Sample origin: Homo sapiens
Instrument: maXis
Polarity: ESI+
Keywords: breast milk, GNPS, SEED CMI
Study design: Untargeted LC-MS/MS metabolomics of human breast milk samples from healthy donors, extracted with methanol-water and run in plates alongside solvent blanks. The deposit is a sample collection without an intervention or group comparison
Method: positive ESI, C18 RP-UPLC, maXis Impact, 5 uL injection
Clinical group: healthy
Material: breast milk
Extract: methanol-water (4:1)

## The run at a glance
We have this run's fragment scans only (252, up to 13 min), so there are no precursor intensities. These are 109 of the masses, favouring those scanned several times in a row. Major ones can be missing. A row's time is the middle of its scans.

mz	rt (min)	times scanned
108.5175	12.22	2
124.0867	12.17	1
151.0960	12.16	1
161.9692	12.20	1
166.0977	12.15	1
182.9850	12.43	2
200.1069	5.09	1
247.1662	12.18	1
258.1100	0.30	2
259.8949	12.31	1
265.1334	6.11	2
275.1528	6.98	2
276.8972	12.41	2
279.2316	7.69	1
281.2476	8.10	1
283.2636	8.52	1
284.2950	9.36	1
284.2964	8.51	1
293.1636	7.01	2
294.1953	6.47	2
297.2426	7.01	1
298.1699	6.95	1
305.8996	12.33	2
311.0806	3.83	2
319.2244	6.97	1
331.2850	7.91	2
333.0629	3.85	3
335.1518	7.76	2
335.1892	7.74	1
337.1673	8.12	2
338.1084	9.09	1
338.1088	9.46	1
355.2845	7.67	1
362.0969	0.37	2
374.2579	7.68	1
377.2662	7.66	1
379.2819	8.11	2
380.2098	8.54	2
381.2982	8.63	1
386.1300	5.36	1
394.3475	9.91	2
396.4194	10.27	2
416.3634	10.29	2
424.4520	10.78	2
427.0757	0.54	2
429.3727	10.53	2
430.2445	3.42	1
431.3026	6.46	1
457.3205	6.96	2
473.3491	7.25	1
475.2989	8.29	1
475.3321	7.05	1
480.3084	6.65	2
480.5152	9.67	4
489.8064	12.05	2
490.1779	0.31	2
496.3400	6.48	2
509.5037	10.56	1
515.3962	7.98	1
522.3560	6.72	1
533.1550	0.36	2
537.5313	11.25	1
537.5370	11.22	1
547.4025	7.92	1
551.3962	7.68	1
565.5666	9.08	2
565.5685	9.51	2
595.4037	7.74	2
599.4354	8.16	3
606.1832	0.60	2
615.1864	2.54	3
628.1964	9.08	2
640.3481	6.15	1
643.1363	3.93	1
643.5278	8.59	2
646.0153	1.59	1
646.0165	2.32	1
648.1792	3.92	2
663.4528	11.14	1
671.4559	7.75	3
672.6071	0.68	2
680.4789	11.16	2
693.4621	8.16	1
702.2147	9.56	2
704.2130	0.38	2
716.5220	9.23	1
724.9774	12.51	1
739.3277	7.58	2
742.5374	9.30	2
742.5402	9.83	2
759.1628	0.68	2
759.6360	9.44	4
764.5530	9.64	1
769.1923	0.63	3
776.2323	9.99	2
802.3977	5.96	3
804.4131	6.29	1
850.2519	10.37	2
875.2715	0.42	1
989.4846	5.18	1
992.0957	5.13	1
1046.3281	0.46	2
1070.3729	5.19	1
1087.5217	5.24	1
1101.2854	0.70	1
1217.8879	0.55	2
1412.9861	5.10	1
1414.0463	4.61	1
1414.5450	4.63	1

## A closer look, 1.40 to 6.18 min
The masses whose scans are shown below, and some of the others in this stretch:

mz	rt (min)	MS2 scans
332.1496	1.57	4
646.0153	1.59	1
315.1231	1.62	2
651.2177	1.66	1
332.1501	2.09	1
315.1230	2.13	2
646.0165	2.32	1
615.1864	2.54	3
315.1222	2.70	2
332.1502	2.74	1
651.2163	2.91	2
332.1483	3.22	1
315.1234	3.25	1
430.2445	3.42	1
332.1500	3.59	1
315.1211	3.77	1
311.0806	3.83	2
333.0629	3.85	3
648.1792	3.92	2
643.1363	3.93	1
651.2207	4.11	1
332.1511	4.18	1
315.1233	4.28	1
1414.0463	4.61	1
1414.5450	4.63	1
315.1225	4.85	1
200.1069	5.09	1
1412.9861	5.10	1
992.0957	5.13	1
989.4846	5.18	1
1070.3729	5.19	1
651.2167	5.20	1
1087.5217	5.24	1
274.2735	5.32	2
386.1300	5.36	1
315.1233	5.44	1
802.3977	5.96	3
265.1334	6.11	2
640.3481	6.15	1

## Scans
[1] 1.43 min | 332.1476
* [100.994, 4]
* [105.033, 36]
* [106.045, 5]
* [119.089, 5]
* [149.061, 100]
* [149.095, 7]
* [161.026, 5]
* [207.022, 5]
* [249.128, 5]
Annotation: [M+NH4]+ of C18H18O5, probably Diethylene glycol dibenzoate, O=C(OCCOCCOC(=O)c1ccccc1)c1ccccc1. Class: Benzene and substituted derivatives. A better scan would help confirm this.
Peak formulas, by exact mass:
- m/z 105.033 C7H5O+ benzoyl
- m/z 149.061 C9H9O2+
Chance of each structure for C18H18O5 [M+NH4]+:
- 0.87 Diethylene glycol dibenzoate, O=C(OCCOCCOC(=O)c1ccccc1)c1ccccc1
- 0.13 not listed

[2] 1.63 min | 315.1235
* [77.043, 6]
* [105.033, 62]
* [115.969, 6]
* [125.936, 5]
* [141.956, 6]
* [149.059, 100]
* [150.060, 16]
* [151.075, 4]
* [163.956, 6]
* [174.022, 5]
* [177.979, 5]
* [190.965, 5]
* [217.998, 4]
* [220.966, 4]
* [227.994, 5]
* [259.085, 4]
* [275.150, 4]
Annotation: The ion is C18H19O5+. A better scan would help confirm this.

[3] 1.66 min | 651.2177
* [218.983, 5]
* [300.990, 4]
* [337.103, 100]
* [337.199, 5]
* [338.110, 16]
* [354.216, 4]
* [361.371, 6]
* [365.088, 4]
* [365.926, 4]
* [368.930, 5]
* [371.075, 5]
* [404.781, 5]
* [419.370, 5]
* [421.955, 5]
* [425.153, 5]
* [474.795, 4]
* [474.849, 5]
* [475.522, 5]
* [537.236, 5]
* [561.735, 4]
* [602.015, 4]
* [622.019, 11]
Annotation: Tentative composition C36H36NaO10+. A better scan would help confirm this.
Peak formulas, by exact mass:
- m/z 337.103 C18H18NaO5+
- m/z 338.110 C27H14+•
- m/z 365.088 C17H17O9+
- m/z 425.153 C29H22NaO2+

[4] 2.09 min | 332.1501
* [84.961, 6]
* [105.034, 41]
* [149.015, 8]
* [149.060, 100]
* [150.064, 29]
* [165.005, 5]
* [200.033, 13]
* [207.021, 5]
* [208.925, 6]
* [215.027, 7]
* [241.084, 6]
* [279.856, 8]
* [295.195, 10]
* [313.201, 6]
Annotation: C18H18O5, seen as [M+NH4]+; assigned to Diethylene glycol dibenzoate, O=C(OCCOCCOC(=O)c1ccccc1)c1ccccc1. A better scan would help confirm this.
Peak formulas, by exact mass:
- m/z 105.034 C7H5O+ benzoyl
- m/z 149.060 C9H9O2+
- m/z 200.033 C11H6NO3+
Chance of each structure for C18H18O5 [M+NH4]+:
- 0.90 Diethylene glycol dibenzoate, O=C(OCCOCCOC(=O)c1ccccc1)c1ccccc1
- 0.10 not listed

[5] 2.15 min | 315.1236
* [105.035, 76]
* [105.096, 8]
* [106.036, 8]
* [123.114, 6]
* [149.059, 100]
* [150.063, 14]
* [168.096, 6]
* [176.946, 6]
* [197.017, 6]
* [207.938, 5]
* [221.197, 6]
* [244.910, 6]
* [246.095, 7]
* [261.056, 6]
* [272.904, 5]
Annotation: [M+H]+ of C18H18O5, probably Diethylene glycol dibenzoate, O=C(OCCOCCOC(=O)c1ccccc1)c1ccccc1. A better scan would help confirm this.
Peak formulas, by exact mass:
- m/z 149.059 C9H9O2+
Chance of each structure for C18H18O5 [M+H]+:
- 0.86 Diethylene glycol dibenzoate, O=C(OCCOCCOC(=O)c1ccccc1)c1ccccc1
- 0.14 not listed

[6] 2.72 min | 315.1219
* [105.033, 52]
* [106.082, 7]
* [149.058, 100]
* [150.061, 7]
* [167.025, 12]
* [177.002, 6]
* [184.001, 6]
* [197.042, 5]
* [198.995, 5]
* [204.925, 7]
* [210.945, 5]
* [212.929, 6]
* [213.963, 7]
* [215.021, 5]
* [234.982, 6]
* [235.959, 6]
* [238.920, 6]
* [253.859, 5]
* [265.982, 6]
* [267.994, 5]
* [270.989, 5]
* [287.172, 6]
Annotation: The ion is C18H19O5+. A better scan would help confirm this.

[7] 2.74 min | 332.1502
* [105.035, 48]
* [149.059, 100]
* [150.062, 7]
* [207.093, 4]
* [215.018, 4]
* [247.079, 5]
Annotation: C18H18O5, seen as [M+NH4]+; assigned to Diethylene glycol dibenzoate, O=C(OCCOCCOC(=O)c1ccccc1)c1ccccc1. Class: Benzene and substituted derivatives. A better scan would help confirm this.
Peak formulas, by exact mass:
- m/z 149.059 C9H9O2+
Chance of each structure for C18H18O5 [M+NH4]+:
- 0.90 Diethylene glycol dibenzoate, O=C(OCCOCCOC(=O)c1ccccc1)c1ccccc1
- 0.10 not listed

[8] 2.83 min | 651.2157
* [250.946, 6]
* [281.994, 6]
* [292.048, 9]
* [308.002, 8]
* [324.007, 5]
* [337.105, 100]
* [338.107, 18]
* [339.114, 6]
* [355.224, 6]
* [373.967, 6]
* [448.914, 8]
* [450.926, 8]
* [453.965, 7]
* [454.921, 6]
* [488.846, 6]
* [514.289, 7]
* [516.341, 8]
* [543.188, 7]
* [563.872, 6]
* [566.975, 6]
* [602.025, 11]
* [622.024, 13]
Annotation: Tentative composition C36H36NaO10+. Another ion of the same compound would help confirm this.
Peak formulas, by exact mass:
- m/z 337.105 C18H18NaO5+

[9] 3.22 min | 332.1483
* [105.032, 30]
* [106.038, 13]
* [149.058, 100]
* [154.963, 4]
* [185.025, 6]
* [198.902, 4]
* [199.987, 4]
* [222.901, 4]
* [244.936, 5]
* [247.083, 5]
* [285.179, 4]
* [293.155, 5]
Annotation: The ion is C18H22NO5+. A better scan would help confirm this.

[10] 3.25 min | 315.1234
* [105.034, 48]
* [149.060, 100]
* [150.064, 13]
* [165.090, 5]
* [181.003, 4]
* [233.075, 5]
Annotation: [M+H]+ of C18H18O5; best candidate, uncertain: Diethylene glycol dibenzoate, O=C(OCCOCCOC(=O)c1ccccc1)c1ccccc1. Class: Benzene and substituted derivatives. A better scan would help confirm this.
Peak formulas, by exact mass:
- m/z 105.034 C7H5O+
- m/z 149.060 C9H9O2+
- m/z 165.090 C10H13O2+
Chance of each structure for C18H18O5 [M+H]+:
- 0.68 Diethylene glycol dibenzoate, O=C(OCCOCCOC(=O)c1ccccc1)c1ccccc1
- 0.32 not listed

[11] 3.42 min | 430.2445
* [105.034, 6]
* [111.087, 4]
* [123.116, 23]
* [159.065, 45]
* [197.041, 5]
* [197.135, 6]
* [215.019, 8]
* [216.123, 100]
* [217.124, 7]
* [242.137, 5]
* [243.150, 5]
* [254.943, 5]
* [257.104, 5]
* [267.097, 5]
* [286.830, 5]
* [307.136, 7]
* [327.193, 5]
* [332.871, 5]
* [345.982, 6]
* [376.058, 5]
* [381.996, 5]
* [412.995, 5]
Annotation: Tentative composition C21H36NO8+. A better scan would help confirm this.
Peak formulas, by exact mass:
- m/z 105.034 C7H5O+
- m/z 123.116 C9H15+
- m/z 159.065 C7H11O4+
- m/z 215.019 C8H7O7+
- m/z 216.123 C10H18NO4+

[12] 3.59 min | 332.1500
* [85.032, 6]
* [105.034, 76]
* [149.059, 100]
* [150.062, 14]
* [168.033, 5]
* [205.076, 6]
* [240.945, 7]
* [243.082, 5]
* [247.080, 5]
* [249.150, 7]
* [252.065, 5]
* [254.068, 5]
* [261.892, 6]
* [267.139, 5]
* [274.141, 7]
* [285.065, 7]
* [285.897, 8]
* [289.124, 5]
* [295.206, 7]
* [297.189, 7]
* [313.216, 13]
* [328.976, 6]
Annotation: [M+NH4]+ of C18H18O5, probably Diethylene glycol dibenzoate, O=C(OCCOCCOC(=O)c1ccccc1)c1ccccc1. A better scan would help confirm this.
Peak formulas, by exact mass:
- m/z 105.034 C7H5O+ benzoyl
- m/z 149.059 C9H9O2+
- m/z 249.150 C15H21O3+ (loss of C3HNO2)
- m/z 252.065 C15H10NO3+
Chance of each structure for C18H18O5 [M+NH4]+:
- 0.83 Diethylene glycol dibenzoate, O=C(OCCOCCOC(=O)c1ccccc1)c1ccccc1
- 0.17 not listed

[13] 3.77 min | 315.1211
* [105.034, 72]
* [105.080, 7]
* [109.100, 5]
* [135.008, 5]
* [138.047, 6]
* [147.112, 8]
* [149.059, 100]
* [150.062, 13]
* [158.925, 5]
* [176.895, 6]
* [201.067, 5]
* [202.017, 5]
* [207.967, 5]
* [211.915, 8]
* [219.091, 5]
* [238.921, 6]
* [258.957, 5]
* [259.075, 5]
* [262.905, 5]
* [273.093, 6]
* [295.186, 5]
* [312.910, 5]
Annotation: [M+H]+ of C18H18O5; best candidate, uncertain: Diethylene glycol dibenzoate, O=C(OCCOCCOC(=O)c1ccccc1)c1ccccc1. A better scan would help confirm this.
Peak formulas, by exact mass:
- m/z 105.034 C7H5O+
- m/z 149.059 C9H9O2+
Chance of each structure for C18H18O5 [M+H]+:
- 0.63 Diethylene glycol dibenzoate, O=C(OCCOCCOC(=O)c1ccccc1)c1ccccc1
- 0.37 not listed

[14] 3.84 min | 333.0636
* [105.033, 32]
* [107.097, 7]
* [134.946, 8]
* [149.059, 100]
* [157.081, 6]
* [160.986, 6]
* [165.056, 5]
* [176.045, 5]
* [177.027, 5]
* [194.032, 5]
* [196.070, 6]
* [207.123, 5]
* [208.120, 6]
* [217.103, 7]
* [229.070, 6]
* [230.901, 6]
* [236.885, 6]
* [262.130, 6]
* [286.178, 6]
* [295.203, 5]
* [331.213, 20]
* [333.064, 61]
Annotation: [M+Na]+ of C12H14N4O4S; probably Sulfadimethoxine, COc1cc(NS(=O)(=O)c2ccc(N)cc2)nc(OC)n1 or a near isomer. Another ion of the same compound would help confirm this.
Peak formulas, by exact mass:
- m/z 105.033 C7H5O+
- m/z 149.059 C9H9O2+
- m/z 176.045 C8H6N3O2+
- m/z 177.027 C6H6N2NaO3+
- m/z 194.032 C9H5N3NaO+
- m/z 196.070 C6H11N3NaO3+
- m/z 229.070 C9H10N4NaO2+
- m/z 333.064 C12H14N4NaO4S+ (precursor)

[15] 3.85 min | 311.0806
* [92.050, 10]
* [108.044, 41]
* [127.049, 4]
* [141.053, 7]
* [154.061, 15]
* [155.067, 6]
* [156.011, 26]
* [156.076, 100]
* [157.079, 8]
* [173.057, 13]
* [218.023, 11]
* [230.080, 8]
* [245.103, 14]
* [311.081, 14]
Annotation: Elutes with scan 14, and the two masses fit one molecule, C12H14N4O4S, as [M+Na]+ there and [M+H]+ here. [M+H]+ of C12H14N4O4S, probably Sulfadimethoxine, COc1cc(NS(=O)(=O)c2ccc(N)cc2)nc(OC)n1. Class: Benzene and substituted derivatives.
Peak formulas, by exact mass:
- m/z 92.050 C6H6N+
- m/z 108.044 C6H6NO+
- m/z 127.049 C5H7N2O2+
- m/z 154.061 C6H8N3O2+
- m/z 156.011 C6H6NO2S+
- m/z 156.076 C6H10N3O2+
- m/z 173.057 C9H7N3O+•
- m/z 218.023 C6H8N3O4S+ (loss of C6H7N)
- m/z 245.103 C12H13N4O2+ (loss of H2O2S)
- m/z 311.081 C12H15N4O4S+ (precursor)
Chance of each structure for C12H14N4O4S [M+H]+:
- 0.78 Sulfadimethoxine, COc1cc(NS(=O)(=O)c2ccc(N)cc2)nc(OC)n1
- 0.09 sulphamoprine, COc1cc(OC)nc(NS(=O)(=O)c2ccc(N)cc2)n1
- 0.05 Sulfadoxine, COc1ncnc(NS(=O)(=O)c2ccc(N)cc2)c1OC
- 0.08 not listed

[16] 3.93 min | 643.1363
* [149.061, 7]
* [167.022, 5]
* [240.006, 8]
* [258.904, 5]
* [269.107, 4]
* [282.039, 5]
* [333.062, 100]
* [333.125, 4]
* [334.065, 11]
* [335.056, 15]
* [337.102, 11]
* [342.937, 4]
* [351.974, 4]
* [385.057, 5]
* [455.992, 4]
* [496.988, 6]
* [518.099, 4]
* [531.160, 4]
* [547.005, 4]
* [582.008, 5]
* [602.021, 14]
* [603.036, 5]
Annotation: Elutes with scan 14, and the two masses fit one molecule, C12H14N4O4S, as [M+Na]+ there and [2M+Na]+ here. The ion is then C24H28N8NaO8S2+.
Peak formulas, by exact mass:
- m/z 455.992 C17H11N3NaO7S2+

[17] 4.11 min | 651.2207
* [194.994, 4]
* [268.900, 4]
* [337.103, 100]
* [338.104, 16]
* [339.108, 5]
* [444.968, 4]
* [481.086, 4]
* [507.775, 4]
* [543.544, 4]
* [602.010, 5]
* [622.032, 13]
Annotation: [2M+Na]+ of C18H18O5; best candidate, uncertain: Diethylene glycol dibenzoate, O=C(OCCOCCOC(=O)c1ccccc1)c1ccccc1. Another ion of the same compound would help confirm this.
Peak formulas, by exact mass:
- m/z 337.103 C18H18NaO5+

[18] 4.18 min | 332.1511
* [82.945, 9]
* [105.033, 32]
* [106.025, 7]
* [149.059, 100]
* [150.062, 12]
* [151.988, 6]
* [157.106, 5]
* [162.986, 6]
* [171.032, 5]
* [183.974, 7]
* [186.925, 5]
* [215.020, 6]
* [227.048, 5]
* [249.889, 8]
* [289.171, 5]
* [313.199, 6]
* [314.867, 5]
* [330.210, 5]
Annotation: [M+NH4]+ of C18H18O5, probably Diethylene glycol dibenzoate, O=C(OCCOCCOC(=O)c1ccccc1)c1ccccc1. A better scan would help confirm this.
Peak formulas, by exact mass:
- m/z 105.033 C7H5O+ benzoyl
- m/z 149.059 C9H9O2+
Chance of each structure for C18H18O5 [M+NH4]+:
- 0.76 Diethylene glycol dibenzoate, O=C(OCCOCCOC(=O)c1ccccc1)c1ccccc1
- 0.24 not listed

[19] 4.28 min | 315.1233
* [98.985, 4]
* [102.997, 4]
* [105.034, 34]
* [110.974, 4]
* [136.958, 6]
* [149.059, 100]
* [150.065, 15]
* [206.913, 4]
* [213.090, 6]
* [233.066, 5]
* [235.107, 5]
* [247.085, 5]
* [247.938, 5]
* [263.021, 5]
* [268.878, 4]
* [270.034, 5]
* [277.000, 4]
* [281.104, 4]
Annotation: [M+H]+ of C18H18O5; probably Diethylene glycol dibenzoate, O=C(OCCOCCOC(=O)c1ccccc1)c1ccccc1 or a near isomer.
Peak formulas, by exact mass:
- m/z 105.034 C7H5O+
- m/z 149.059 C9H9O2+
- m/z 213.090 C14H13O2+
Chance of each structure for C18H18O5 [M+H]+:
- 0.44 Diethylene glycol dibenzoate, O=C(OCCOCCOC(=O)c1ccccc1)c1ccccc1
- 0.56 not listed

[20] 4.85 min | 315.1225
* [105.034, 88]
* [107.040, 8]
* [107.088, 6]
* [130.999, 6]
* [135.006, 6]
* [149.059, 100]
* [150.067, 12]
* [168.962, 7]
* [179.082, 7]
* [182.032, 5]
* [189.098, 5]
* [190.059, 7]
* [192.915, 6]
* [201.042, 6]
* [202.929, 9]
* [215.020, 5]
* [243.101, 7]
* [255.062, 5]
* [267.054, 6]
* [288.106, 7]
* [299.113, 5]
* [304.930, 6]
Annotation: [M+H]+ of C18H18O5, probably Diethylene glycol dibenzoate, O=C(OCCOCCOC(=O)c1ccccc1)c1ccccc1. A better scan would help confirm this.
Peak formulas, by exact mass:
- m/z 105.034 C7H5O+ benzoyl
- m/z 149.059 C9H9O2+
- m/z 150.067 C9H10O2+•
- m/z 243.101 C15H15O3+ (loss of C3H4O2)
Chance of each structure for C18H18O5 [M+H]+:
- 0.87 Diethylene glycol dibenzoate, O=C(OCCOCCOC(=O)c1ccccc1)c1ccccc1
- 0.13 not listed

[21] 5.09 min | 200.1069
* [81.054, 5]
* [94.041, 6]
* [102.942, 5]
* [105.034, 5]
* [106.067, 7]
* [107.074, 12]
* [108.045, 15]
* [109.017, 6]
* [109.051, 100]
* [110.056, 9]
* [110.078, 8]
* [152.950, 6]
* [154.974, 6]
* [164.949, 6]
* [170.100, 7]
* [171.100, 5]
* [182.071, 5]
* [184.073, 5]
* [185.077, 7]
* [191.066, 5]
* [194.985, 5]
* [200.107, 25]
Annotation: The ion is C13H14NO+. A better scan would help confirm this.

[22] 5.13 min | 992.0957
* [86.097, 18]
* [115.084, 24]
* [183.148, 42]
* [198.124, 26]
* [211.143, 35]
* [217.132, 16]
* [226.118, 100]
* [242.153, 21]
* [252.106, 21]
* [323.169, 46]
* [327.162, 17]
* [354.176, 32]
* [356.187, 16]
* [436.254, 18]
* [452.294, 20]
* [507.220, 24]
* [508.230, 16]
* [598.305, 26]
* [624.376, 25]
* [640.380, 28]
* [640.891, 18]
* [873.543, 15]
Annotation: Low-mass fragments fit 86.097 C5H12N+.

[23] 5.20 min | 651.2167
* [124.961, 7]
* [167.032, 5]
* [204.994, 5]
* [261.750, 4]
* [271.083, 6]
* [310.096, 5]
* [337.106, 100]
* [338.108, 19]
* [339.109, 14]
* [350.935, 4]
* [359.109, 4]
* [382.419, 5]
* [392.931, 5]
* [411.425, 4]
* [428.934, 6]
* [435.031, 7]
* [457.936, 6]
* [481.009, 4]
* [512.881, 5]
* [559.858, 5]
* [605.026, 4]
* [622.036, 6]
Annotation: Candidate ion formulas, none certain: C31H36N2NaO12+ 0.11.

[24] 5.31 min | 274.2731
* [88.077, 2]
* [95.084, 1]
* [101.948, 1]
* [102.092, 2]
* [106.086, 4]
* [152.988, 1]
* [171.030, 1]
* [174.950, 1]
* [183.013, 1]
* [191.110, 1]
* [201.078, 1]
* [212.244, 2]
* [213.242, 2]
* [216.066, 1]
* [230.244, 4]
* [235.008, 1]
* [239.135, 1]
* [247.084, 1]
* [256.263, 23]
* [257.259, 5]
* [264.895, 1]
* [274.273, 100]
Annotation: The ion is C16H36NO2+. A better scan would help confirm this.
Peak formulas, by exact mass:
- m/z 102.092 C5H12NO+
- m/z 106.086 C4H12NO2+
- m/z 256.263 C16H34NO+ (loss of H2O)
- m/z 274.273 C16H36NO2+ (precursor)

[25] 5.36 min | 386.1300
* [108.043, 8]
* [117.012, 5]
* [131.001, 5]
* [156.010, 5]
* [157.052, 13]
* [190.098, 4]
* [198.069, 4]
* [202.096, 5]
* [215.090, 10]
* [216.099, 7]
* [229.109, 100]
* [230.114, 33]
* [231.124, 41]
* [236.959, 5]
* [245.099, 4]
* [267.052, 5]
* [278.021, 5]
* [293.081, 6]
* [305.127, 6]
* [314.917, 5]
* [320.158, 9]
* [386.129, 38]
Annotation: C18H20N5O3S+; most likely C18H19N5O3S as [M+H]+. No structure assigned. A better scan would help confirm this.
Peak formulas, by exact mass:
- m/z 117.012 C3H5N2OS+
- m/z 190.098 C10H12N3O+
- m/z 198.069 C8H12N3OS+
- m/z 202.096 C11H12N3O+
- m/z 215.090 C14H15S+
- m/z 229.109 C12H13N4O+
- m/z 231.124 C12H15N4O+
- m/z 245.099 C15H17OS+
- m/z 267.052 C13H7N4O3+
- m/z 386.129 C18H20N5O3S+ (precursor)
Chance of each structure for C18H19N5O3S [M+H]+:
- 0.07 Nc1ccc(S(=O)(=O)Nc2nc3ccccc3nc2N2CCOCC2)cc1
- 0.06 COc1ccc(C)c(Nc2nccnc2NS(=O)(=O)c2cccc(N)c2)c1
- 0.87 not listed

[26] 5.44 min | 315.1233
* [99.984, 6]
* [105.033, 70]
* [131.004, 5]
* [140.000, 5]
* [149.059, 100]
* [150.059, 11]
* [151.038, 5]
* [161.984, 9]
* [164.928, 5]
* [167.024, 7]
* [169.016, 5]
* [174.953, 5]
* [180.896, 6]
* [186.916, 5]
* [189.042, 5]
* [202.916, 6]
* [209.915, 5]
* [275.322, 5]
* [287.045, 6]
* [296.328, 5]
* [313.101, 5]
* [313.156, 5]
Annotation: [M+H]+ of C18H18O5; probably Diethylene glycol dibenzoate, O=C(OCCOCCOC(=O)c1ccccc1)c1ccccc1 or a near isomer. A better scan would help confirm this.
Peak formulas, by exact mass:
- m/z 105.033 C7H5O+
- m/z 149.059 C9H9O2+
Chance of each structure for C18H18O5 [M+H]+:
- 0.34 Diethylene glycol dibenzoate, O=C(OCCOCCOC(=O)c1ccccc1)c1ccccc1
- 0.03 2-[2-(2-benzoyloxyethoxy)ethyl]benzoic acid, O=C(OCCOCCc1ccccc1C(=O)O)c1ccccc1
- 0.63 not listed

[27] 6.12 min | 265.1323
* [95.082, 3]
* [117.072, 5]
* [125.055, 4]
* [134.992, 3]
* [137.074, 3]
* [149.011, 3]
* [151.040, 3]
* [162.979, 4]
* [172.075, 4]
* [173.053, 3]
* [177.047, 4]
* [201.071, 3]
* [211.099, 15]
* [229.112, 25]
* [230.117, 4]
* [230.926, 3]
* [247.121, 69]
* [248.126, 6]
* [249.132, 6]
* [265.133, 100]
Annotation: Tentative composition C17H17N2O+. A better scan would help confirm this.

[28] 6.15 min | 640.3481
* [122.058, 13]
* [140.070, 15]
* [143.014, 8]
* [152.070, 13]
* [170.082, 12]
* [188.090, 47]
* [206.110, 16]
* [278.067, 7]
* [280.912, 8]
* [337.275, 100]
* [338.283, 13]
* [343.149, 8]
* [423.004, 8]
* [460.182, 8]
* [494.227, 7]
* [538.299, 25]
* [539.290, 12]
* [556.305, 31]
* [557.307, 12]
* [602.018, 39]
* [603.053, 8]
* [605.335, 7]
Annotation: [M+H]+ of C29H54NO12P; a weak lead is Hexosyl LPE 18:2, CCCCCC=CCC=CCCCCCCCC(=O)OC(CO)COP(=O)(O)OCCNC1OC(CO)C(O)C(O)C1O or something close to it. A better scan would help confirm this.
Peak formulas, by exact mass:
- m/z 140.070 C7H10NO2+
- m/z 152.070 C8H10NO2+
- m/z 278.067 C13H12NO6+
- m/z 337.275 C21H37O3+
- m/z 343.149 C27H19+
- m/z 556.305 C28H47NO8P+
Chance of each structure for C29H54NO12P [M+H]+:
- 0.26 Hexosyl LPE 18:2, CCCCCC=CCC=CCCCCCCCC(=O)OC(CO)COP(=O)(O)OCCNC1OC(CO)C(O)C(O)C1O
- 0.14 CCCCCC=CCC=CCCCCCCCC(=O)OC(CO)COP(=O)(O)OCCNCC1(O)OCC(O)C(O)C1O
- 0.13 CCCCCC=CCC=CCCCCCCCC(=O)OCC(O)COP(=O)(O)OCCNCC1(O)OCC(O)C(O)C1O
- 0.47 not listed

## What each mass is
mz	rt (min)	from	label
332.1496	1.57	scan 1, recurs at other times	likely Diethylene glycol dibenzoate, C18H18O5 [M+NH4]+, usually a lab contaminant (perhaps background, or a peak's tail)
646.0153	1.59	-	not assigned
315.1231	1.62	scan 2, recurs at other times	probably C18H19O5+ (perhaps background, or a peak's tail)
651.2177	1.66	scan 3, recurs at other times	tentatively C36H36NaO10+ (perhaps background, or a peak's tail)
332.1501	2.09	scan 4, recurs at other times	likely Diethylene glycol dibenzoate, C18H18O5 [M+NH4]+, usually a lab contaminant (perhaps background, or a peak's tail)
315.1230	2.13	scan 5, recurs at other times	likely Diethylene glycol dibenzoate, C18H18O5 [M+H]+, usually a lab contaminant (perhaps background, or a peak's tail)
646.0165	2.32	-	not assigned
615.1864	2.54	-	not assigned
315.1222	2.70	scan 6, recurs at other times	probably C18H19O5+ (perhaps background, or a peak's tail)
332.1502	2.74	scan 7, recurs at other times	likely Diethylene glycol dibenzoate, C18H18O5 [M+NH4]+, usually a lab contaminant (perhaps background, or a peak's tail)
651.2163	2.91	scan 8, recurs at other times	tentatively C36H36NaO10+ (perhaps background, or a peak's tail)
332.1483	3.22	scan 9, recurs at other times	probably C18H22NO5+ (perhaps background, or a peak's tail)
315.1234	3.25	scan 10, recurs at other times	tentatively Diethylene glycol dibenzoate, C18H18O5 [M+H]+, usually a lab contaminant (perhaps background, or a peak's tail)
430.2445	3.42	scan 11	tentatively C21H36NO8+
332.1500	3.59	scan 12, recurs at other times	likely Diethylene glycol dibenzoate, C18H18O5 [M+NH4]+, usually a lab contaminant (perhaps background, or a peak's tail)
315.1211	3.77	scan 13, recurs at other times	tentatively Diethylene glycol dibenzoate, C18H18O5 [M+H]+, usually a lab contaminant (perhaps background, or a peak's tail)
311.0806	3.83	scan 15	likely Sulfadimethoxine, C12H14N4O4S [M+H]+, often an added standard
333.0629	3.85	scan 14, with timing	probably [M+Na]+ of the molecule that gives 311.0806 (likely Sulfadimethoxine), often an added standard
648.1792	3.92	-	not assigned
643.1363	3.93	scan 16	tentatively C24H28N8NaO8S2+
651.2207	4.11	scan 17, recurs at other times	tentatively Diethylene glycol dibenzoate, C18H18O5 [2M+Na]+, usually a lab contaminant (perhaps background, or a peak's tail)
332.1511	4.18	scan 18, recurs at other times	likely Diethylene glycol dibenzoate, C18H18O5 [M+NH4]+, usually a lab contaminant (perhaps background, or a peak's tail)
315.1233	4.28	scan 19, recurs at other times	likely Diethylene glycol dibenzoate or an isomer, C18H18O5 [M+H]+, usually a lab contaminant (perhaps background, or a peak's tail)
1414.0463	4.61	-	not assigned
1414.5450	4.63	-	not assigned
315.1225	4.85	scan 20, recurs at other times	likely Diethylene glycol dibenzoate, C18H18O5 [M+H]+, usually a lab contaminant (perhaps background, or a peak's tail)
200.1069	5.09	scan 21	probably C13H14NO+
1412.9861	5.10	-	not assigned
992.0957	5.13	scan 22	not assigned
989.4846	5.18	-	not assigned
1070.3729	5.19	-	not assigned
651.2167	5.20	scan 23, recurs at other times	not assigned (perhaps background, or a peak's tail)
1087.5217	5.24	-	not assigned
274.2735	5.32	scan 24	probably C16H36NO2+
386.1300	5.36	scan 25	probably C18H19N5O3S [M+H]+
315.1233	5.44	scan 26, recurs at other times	likely Diethylene glycol dibenzoate or an isomer, C18H18O5 [M+H]+, usually a lab contaminant (perhaps background, or a peak's tail)
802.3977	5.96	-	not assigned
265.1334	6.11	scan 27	tentatively C17H17N2O+
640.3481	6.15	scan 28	tentatively Hexosyl LPE 18:2 or an isomer, C29H54NO12P [M+H]+

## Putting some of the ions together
- At 3.83 min, 2 masses probably come from one molecule, likely Sulfadimethoxine (C12H14N4O4S), often an added standard: 311.0806 [M+H]+ and 333.0629 [M+Na]+.